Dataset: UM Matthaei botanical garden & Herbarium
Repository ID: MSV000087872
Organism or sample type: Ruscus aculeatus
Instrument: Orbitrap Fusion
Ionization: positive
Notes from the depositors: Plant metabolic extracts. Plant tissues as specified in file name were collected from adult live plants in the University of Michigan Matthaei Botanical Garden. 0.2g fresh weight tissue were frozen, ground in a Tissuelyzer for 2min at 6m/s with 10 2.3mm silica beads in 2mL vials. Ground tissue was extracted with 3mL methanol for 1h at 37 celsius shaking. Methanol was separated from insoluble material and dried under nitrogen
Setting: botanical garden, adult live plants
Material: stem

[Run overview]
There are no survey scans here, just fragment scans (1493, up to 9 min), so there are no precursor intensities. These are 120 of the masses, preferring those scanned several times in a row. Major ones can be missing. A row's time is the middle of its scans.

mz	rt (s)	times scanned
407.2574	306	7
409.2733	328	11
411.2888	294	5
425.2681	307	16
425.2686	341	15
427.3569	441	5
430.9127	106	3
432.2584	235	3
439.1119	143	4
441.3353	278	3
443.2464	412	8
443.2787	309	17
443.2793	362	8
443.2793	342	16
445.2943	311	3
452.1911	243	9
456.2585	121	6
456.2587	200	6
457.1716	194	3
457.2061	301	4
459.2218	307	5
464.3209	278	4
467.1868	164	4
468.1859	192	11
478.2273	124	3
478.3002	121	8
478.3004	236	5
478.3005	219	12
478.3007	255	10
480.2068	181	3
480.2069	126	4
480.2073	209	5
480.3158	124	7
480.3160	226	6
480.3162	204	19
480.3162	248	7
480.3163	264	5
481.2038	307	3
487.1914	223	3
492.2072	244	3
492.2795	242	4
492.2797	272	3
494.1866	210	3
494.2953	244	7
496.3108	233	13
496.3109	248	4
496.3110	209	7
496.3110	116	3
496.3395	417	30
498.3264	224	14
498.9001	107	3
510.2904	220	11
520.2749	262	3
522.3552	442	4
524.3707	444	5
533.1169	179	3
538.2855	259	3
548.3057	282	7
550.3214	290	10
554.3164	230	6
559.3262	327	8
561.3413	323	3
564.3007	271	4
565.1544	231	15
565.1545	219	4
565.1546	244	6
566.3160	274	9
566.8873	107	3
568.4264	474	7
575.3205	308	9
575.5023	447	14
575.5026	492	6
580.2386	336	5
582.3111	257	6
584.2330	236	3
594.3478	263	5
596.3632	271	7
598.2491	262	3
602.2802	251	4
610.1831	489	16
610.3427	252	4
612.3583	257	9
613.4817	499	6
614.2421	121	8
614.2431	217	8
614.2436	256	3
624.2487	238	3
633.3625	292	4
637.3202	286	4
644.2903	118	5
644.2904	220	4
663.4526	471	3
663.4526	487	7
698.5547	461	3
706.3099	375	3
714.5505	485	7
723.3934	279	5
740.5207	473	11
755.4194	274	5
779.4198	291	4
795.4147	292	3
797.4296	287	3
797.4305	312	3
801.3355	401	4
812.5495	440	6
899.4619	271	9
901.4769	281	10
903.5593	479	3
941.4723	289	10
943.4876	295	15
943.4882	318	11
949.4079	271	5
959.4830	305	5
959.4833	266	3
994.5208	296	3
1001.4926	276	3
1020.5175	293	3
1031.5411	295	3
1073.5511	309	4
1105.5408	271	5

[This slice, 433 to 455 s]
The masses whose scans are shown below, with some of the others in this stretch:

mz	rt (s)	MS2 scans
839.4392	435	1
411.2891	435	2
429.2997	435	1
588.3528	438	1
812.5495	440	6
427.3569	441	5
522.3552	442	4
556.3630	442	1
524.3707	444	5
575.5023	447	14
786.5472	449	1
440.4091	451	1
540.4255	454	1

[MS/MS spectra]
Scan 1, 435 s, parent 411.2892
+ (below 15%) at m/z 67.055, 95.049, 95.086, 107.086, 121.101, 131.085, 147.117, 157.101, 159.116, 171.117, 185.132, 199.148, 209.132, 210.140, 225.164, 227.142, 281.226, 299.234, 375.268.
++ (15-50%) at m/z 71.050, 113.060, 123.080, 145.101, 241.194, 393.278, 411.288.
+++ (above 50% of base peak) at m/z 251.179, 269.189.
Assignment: The ion is C27H39O3+.
Fragment ions:
67.055 C5H7+
71.050 C4H7O+
95.049 C6H7O+
95.086 C7H11+
107.086 C8H11+
113.060 C6H9O2+
121.101 C9H13+
123.080 C8H11O+
131.085 C10H11+
145.101 C11H13+
147.117 C11H15+
157.101 C12H13+
159.116 C12H15+
171.117 C13H15+
185.132 C14H17+
199.148 C15H19+
209.132 C16H17+
210.140 C16H18+•
225.164 C17H21+
227.142 C16H19O+
241.194 C18H25+
251.179 C19H23+
269.189 C19H25O+
281.226 C21H29+
375.268 C27H35O+ loss of 2 H2O
393.278 C27H37O2+ loss of H2O
411.288 C27H39O3+ (precursor)

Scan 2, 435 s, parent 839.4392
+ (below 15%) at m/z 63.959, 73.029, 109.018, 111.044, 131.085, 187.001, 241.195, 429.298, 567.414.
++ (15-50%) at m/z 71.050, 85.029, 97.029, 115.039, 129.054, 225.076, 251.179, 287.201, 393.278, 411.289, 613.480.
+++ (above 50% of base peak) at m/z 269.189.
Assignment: C43H67O16+; most likely C43H66O16 as [M+H]+. No structure assigned.
Fragment ions:
71.050 C4H7O+
73.029 C3H5O2+
85.029 C4H5O2+
97.029 C5H5O2+
111.044 C6H7O2+
115.039 C5H7O3+
129.054 C6H9O3+
131.085 C10H11+
225.076 C11H13O5+
241.195 C18H25+
251.179 C19H23+
269.189 C19H25O+
287.201 C19H27O2+
393.278 C27H37O2+
411.289 C27H39O3+
429.298 C27H41O4+

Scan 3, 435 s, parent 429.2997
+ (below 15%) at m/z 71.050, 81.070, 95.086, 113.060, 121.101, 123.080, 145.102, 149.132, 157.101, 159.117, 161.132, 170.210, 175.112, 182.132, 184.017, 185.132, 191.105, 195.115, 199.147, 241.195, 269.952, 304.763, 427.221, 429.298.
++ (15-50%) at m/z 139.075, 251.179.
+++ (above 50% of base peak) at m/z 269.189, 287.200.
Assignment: C27H41O4+; most likely C27H40O4 as [M+H]+. No structure assigned.
Fragment ions:
123.080 C8H11O+
139.075 C8H11O2+
149.132 C11H17+
159.117 C12H15+
161.132 C12H17+
175.112 C12H15O+
241.195 C18H25+
251.179 C19H23+
269.189 C19H25O+
287.200 C19H27O2+
429.298 C27H41O4+ (precursor)
Structure candidates for C27H40O4 [M+H]+, most likely first:
0.36 Neoruscogenin, C=C1CCC2(OC1)OC1CC3C4CC=C5CC(O)CC(O)C5(C)C4CCC3(C)C1C2C
0.64 none of these

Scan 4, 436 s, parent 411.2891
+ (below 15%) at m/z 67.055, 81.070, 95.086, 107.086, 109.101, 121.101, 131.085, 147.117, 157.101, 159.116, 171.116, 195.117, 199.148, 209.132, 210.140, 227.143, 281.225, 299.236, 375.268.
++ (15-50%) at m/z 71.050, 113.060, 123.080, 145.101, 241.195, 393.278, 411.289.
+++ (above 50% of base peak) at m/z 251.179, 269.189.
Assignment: Comes out with scan 3, and the two masses fit one molecule, C27H40O4, as [M+H]+ there and [M+H-H2O]+ here. That would make the ion C27H39O3+.
Fragment ions:
67.055 C5H7+
71.050 C4H7O+
81.070 C6H9+
95.086 C7H11+
107.086 C8H11+
109.101 C8H13+
113.060 C6H9O2+
121.101 C9H13+
123.080 C8H11O+
131.085 C10H11+
145.101 C11H13+
147.117 C11H15+
157.101 C12H13+
159.116 C12H15+
171.116 C13H15+
195.117 C15H15+
199.148 C15H19+
209.132 C16H17+
210.140 C16H18+•
227.143 C16H19O+
241.195 C18H25+
251.179 C19H23+
269.189 C19H25O+
281.225 C21H29+
299.236 C21H31O+
375.268 C27H35O+ loss of 2 H2O
393.278 C27H37O2+ loss of H2O
411.289 C27H39O3+ (precursor)

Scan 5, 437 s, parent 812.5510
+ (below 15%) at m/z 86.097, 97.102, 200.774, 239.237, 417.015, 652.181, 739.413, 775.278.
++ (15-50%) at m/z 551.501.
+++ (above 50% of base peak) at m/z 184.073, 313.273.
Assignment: SQDG 16:0_16:0, C41H78O12S, [M+NH4]+; sulfoquinovosyldiacylglycerol by its class-specific fragments. Branching and the place of the chain on the backbone are not determined.
Fragment ions:
239.237 C16H31O+
313.273 C19H37O3+
551.501 C35H67O4+

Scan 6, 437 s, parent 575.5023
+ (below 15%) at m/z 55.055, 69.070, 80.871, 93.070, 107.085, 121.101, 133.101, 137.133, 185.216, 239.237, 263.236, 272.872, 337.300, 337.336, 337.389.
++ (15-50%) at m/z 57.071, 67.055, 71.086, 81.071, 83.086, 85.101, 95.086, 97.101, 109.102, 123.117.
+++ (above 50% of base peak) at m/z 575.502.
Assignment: C37H67O4+; most likely C37H68O5 as [M+H-H2O]+. No structure assigned.
Fragment ions:
55.055 C4H7+
57.071 C4H9+
67.055 C5H7+
69.070 C5H9+
71.086 C5H11+
81.071 C6H9+
83.086 C6H11+
85.101 C6H13+
93.070 C7H9+
95.086 C7H11+
97.101 C7H13+
107.085 C8H11+
109.102 C8H13+
121.101 C9H13+
123.117 C9H15+
133.101 C10H13+
137.133 C10H17+
239.237 C16H31O+
263.236 C18H31O+
575.502 C37H67O4+ (precursor)

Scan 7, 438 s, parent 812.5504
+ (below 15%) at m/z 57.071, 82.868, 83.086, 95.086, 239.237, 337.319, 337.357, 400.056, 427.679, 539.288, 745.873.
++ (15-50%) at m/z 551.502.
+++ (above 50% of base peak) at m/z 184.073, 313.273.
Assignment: Level 3: SQDG 16:0_16:0 | C41H78O12S | [M+NH4]+.
Fragment ions:
57.071 C4H9+
95.086 C7H11+
239.237 C16H31O+
313.273 C19H37O3+
539.288 C25H47O10S+
551.502 C35H67O4+

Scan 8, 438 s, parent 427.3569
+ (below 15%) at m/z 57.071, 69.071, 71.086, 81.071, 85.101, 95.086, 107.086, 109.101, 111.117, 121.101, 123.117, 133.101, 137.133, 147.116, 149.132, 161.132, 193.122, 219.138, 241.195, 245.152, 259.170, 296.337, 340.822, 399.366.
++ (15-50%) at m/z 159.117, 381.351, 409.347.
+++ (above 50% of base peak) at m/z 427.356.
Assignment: The ion is C29H47O2+.
Fragment ions:
57.071 C4H9+
69.071 C5H9+
71.086 C5H11+
81.071 C6H9+
85.101 C6H13+
95.086 C7H11+
107.086 C8H11+
109.101 C8H13+
111.117 C8H15+
121.101 C9H13+
123.117 C9H15+
133.101 C10H13+
137.133 C10H17+
147.116 C11H15+
149.132 C11H17+
159.117 C12H15+
161.132 C12H17+
193.122 C12H17O2+
219.138 C14H19O2+
241.195 C18H25+
259.170 C17H23O2+
381.351 C28H45+ loss of CH2O2
409.347 C29H45O+ loss of H2O
427.356 C29H47O2+ (precursor)

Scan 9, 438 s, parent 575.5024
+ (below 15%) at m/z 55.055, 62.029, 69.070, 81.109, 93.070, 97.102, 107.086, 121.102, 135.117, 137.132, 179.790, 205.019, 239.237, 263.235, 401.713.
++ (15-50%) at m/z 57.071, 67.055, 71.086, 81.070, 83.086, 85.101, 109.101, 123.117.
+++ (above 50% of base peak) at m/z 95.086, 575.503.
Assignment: C37H67O4+; most likely C37H68O5 as [M+H-H2O]+. No structure assigned. Class: Glycerolipids.
Fragment ions:
55.055 C4H7+
57.071 C4H9+
67.055 C5H7+
69.070 C5H9+
71.086 C5H11+
81.070 C6H9+
83.086 C6H11+
85.101 C6H13+
93.070 C7H9+
95.086 C7H11+
97.102 C7H13+
107.086 C8H11+
109.101 C8H13+
121.102 C9H13+
123.117 C9H15+
135.117 C10H15+
137.132 C10H17+
239.237 C16H31O+
575.503 C37H67O4+ (precursor)

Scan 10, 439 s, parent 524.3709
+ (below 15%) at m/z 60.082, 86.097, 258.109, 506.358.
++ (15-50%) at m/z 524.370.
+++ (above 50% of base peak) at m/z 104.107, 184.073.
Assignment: lysophosphatidylcholine; LPC 18:0; C26H54NO7P; [M+H]+.
Fragment ions:
86.097 C5H12N+
104.107 C5H14NO+
184.073 C5H15NO4P+
506.358 C26H53NO6P+ loss of H2O
524.370 C26H55NO7P+ (precursor)

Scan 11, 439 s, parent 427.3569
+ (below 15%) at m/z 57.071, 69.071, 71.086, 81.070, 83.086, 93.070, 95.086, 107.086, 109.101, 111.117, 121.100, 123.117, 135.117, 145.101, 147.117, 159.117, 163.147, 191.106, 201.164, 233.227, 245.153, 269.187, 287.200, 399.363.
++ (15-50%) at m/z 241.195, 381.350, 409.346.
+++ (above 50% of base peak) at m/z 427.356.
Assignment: The ion is C29H47O2+.
Fragment ions:
57.071 C4H9+
69.071 C5H9+
71.086 C5H11+
81.070 C6H9+
83.086 C6H11+
93.070 C7H9+
95.086 C7H11+
107.086 C8H11+
109.101 C8H13+
111.117 C8H15+
121.100 C9H13+
123.117 C9H15+
135.117 C10H15+
145.101 C11H13+
147.117 C11H15+
159.117 C12H15+
163.147 C12H19+
191.106 C12H15O2+
201.164 C15H21+
233.227 C17H29+
241.195 C18H25+
245.153 C16H21O2+
287.200 C19H27O2+
381.350 C28H45+ loss of CH2O2
399.363 C28H47O+ loss of CO
409.346 C29H45O+ loss of H2O
427.356 C29H47O2+ (precursor)

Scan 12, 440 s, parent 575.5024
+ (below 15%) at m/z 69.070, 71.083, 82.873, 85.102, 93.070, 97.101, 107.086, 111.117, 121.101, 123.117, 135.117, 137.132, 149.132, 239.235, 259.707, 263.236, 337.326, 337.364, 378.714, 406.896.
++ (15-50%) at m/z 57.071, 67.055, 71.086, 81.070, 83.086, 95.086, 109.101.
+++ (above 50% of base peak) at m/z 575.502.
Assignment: C37H67O4+; most likely C37H68O5 as [M+H-H2O]+. No structure assigned.
Fragment ions:
57.071 C4H9+
67.055 C5H7+
69.070 C5H9+
71.086 C5H11+
81.070 C6H9+
83.086 C6H11+
85.102 C6H13+
93.070 C7H9+
95.086 C7H11+
97.101 C7H13+
107.086 C8H11+
109.101 C8H13+
111.117 C8H15+
121.101 C9H13+
123.117 C9H15+
135.117 C10H15+
137.132 C10H17+
149.132 C11H17+
263.236 C18H31O+
575.502 C37H67O4+ (precursor)

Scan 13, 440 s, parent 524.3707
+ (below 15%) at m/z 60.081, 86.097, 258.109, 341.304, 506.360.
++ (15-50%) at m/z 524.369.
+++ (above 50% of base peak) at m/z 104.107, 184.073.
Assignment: [M+H]+ of LPC 18:0, C26H54NO7P (rule-based lipid annotation).
Fragment ions:
86.097 C5H12N+
104.107 C5H14NO+
184.073 C5H15NO4P+
506.360 C26H53NO6P+ loss of H2O
524.369 C26H55NO7P+ (precursor)

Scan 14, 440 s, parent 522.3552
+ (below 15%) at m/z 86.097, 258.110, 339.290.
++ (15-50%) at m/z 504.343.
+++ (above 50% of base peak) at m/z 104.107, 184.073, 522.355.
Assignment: Fragments are those of a lysophosphatidylcholine. Mass fits LPC 18:1, C26H52NO7P, as [M+H]+.
Fragment ions:
86.097 C5H12N+
104.107 C5H14NO+
184.073 C5H15NO4P+
504.343 C26H51NO6P+ loss of H2O
522.355 C26H53NO7P+ (precursor)

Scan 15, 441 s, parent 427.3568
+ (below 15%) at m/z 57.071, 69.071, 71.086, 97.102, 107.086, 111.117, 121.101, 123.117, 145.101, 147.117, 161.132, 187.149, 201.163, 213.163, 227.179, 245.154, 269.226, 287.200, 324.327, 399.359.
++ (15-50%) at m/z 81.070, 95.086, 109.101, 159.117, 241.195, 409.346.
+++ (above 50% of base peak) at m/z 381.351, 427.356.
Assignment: The ion is C29H47O2+.
Fragment ions:
57.071 C4H9+
69.071 C5H9+
71.086 C5H11+
81.070 C6H9+
95.086 C7H11+
97.102 C7H13+
107.086 C8H11+
109.101 C8H13+
111.117 C8H15+
121.101 C9H13+
123.117 C9H15+
145.101 C11H13+
147.117 C11H15+
159.117 C12H15+
161.132 C12H17+
187.149 C14H19+
201.163 C15H21+
213.163 C16H21+
227.179 C17H23+
241.195 C18H25+
245.154 C16H21O2+
269.226 C20H29+
287.200 C19H27O2+
381.351 C28H45+ loss of CH2O2
409.346 C29H45O+ loss of H2O
427.356 C29H47O2+ (precursor)

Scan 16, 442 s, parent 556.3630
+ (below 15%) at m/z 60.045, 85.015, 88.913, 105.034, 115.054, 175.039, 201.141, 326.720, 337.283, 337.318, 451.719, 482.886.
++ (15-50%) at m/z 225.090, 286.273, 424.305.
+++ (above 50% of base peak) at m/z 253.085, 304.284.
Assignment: Ranked ion formulas (unconfirmed): C33H50NO6+ 0.84. Under C33H50NO6+: fragments: 424.305 C24H42NO5+, 304.284 C17H38NO3+, 286.273 C17H36NO2+, 253.085 C16H13O3+, 225.090 C15H13O2+, 175.039 C10H7O3+, 105.034 C7H5O+, 60.045 C2H6NO+. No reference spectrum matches.

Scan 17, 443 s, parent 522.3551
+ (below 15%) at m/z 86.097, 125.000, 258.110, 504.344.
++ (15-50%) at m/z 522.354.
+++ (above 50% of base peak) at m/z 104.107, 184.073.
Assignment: [M+H]+ of LPC 18:1, C26H52NO7P (rule-based lipid annotation).
Fragment ions:
86.097 C5H12N+
104.107 C5H14NO+
184.073 C5H15NO4P+
504.344 C26H51NO6P+ loss of H2O
522.354 C26H53NO7P+ (precursor)

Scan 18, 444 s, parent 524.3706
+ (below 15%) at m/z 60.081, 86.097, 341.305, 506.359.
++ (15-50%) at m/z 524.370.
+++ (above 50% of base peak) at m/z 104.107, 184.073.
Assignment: Lipid: LPC 18:0 (C26H54NO7P, [M+H]+).
Fragment ions:
86.097 C5H12N+
104.107 C5H14NO+
184.073 C5H15NO4P+
506.359 C26H53NO6P+ loss of H2O
524.370 C26H55NO7P+ (precursor)

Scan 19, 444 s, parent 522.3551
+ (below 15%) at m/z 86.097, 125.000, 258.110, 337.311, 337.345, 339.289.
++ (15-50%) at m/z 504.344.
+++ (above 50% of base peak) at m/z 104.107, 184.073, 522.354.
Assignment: LPC 18:1, C26H52NO7P, [M+H]+; lysophosphatidylcholine by its class-specific fragments. The chain is known only by its carbons and double bonds.
Fragment ions:
86.097 C5H12N+
104.107 C5H14NO+
184.073 C5H15NO4P+
504.344 C26H51NO6P+ loss of H2O
522.354 C26H53NO7P+ (precursor)

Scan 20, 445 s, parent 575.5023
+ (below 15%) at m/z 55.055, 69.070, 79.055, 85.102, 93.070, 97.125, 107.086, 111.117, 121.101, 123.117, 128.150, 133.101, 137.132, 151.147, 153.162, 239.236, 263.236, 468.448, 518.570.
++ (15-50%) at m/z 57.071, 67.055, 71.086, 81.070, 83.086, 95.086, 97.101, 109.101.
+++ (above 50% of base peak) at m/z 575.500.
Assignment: C37H67O4+; most likely C37H68O5 as [M+H-H2O]+. No structure assigned.
Fragment ions:
55.055 C4H7+
57.071 C4H9+
67.055 C5H7+
69.070 C5H9+
71.086 C5H11+
79.055 C6H7+
81.070 C6H9+
83.086 C6H11+
85.102 C6H13+
93.070 C7H9+
95.086 C7H11+
97.101 C7H13+
107.086 C8H11+
109.101 C8H13+
111.117 C8H15+
121.101 C9H13+
123.117 C9H15+
133.101 C10H13+
137.132 C10H17+
239.236 C16H31O+
263.236 C18H31O+
575.500 C37H67O4+ (precursor)

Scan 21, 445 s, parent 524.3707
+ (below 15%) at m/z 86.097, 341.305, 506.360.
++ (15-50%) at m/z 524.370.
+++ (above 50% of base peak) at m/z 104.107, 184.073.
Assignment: Level 3: LPC 18:0 | C26H54NO7P | [M+H]+.
Fragment ions:
86.097 C5H12N+
104.107 C5H14NO+
184.073 C5H15NO4P+
506.360 C26H53NO6P+ loss of H2O
524.370 C26H55NO7P+ (precursor)

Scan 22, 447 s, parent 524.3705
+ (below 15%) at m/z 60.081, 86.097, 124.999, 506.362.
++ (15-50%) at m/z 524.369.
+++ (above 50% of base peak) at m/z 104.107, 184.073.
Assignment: Fragments are those of a lysophosphatidylcholine. Mass fits LPC 18:0, C26H54NO7P, as [M+H]+.
Fragment ions:
86.097 C5H12N+
104.107 C5H14NO+
184.073 C5H15NO4P+
506.362 C26H53NO6P+ loss of H2O
524.369 C26H55NO7P+ (precursor)

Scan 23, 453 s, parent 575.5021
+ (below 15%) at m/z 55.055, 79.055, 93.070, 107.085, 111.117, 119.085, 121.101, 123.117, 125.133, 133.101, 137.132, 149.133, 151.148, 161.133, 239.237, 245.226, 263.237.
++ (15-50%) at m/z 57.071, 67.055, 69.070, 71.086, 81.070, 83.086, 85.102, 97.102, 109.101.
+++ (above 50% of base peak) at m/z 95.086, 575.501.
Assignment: C37H67O4+; most likely C37H68O5 as [M+H-H2O]+. No structure assigned.
Fragment ions:
55.055 C4H7+
57.071 C4H9+
67.055 C5H7+
69.070 C5H9+
71.086 C5H11+
79.055 C6H7+
81.070 C6H9+
83.086 C6H11+
85.102 C6H13+
93.070 C7H9+
95.086 C7H11+
97.102 C7H13+
107.085 C8H11+
109.101 C8H13+
111.117 C8H15+
119.085 C9H11+
121.101 C9H13+
123.117 C9H15+
125.133 C9H17+
133.101 C10H13+
137.132 C10H17+
149.133 C11H17+
151.148 C11H19+
161.133 C12H17+
239.237 C16H31O+
245.226 C18H29+
263.237 C18H31O+
575.501 C37H67O4+ (precursor)

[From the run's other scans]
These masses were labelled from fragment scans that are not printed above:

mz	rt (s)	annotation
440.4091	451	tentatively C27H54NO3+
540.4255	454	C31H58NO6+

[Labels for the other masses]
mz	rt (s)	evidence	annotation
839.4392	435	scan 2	probably C43H66O16 [M+H]+
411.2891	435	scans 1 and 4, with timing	probably [M+H-H2O]+ of the molecule that gives 429.2997 (C27H40O4)
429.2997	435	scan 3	probably C27H40O4 [M+H]+
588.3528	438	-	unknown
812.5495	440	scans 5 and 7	SQDG 16:0_16:0, C41H78O12S [M+NH4]+
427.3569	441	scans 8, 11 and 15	C29H47O2+
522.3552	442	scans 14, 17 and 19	LPC 18:1, C26H52NO7P [M+H]+
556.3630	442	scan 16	unknown
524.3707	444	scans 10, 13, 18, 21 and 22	LPC 18:0, C26H54NO7P [M+H]+
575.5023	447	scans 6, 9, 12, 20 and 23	probably C37H68O5 [M+H-H2O]+
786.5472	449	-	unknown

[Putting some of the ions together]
- At 435 s, 2 masses probably come from one molecule, C27H40O4: 429.2997 [M+H]+ and 411.2891 [M+H-H2O]+.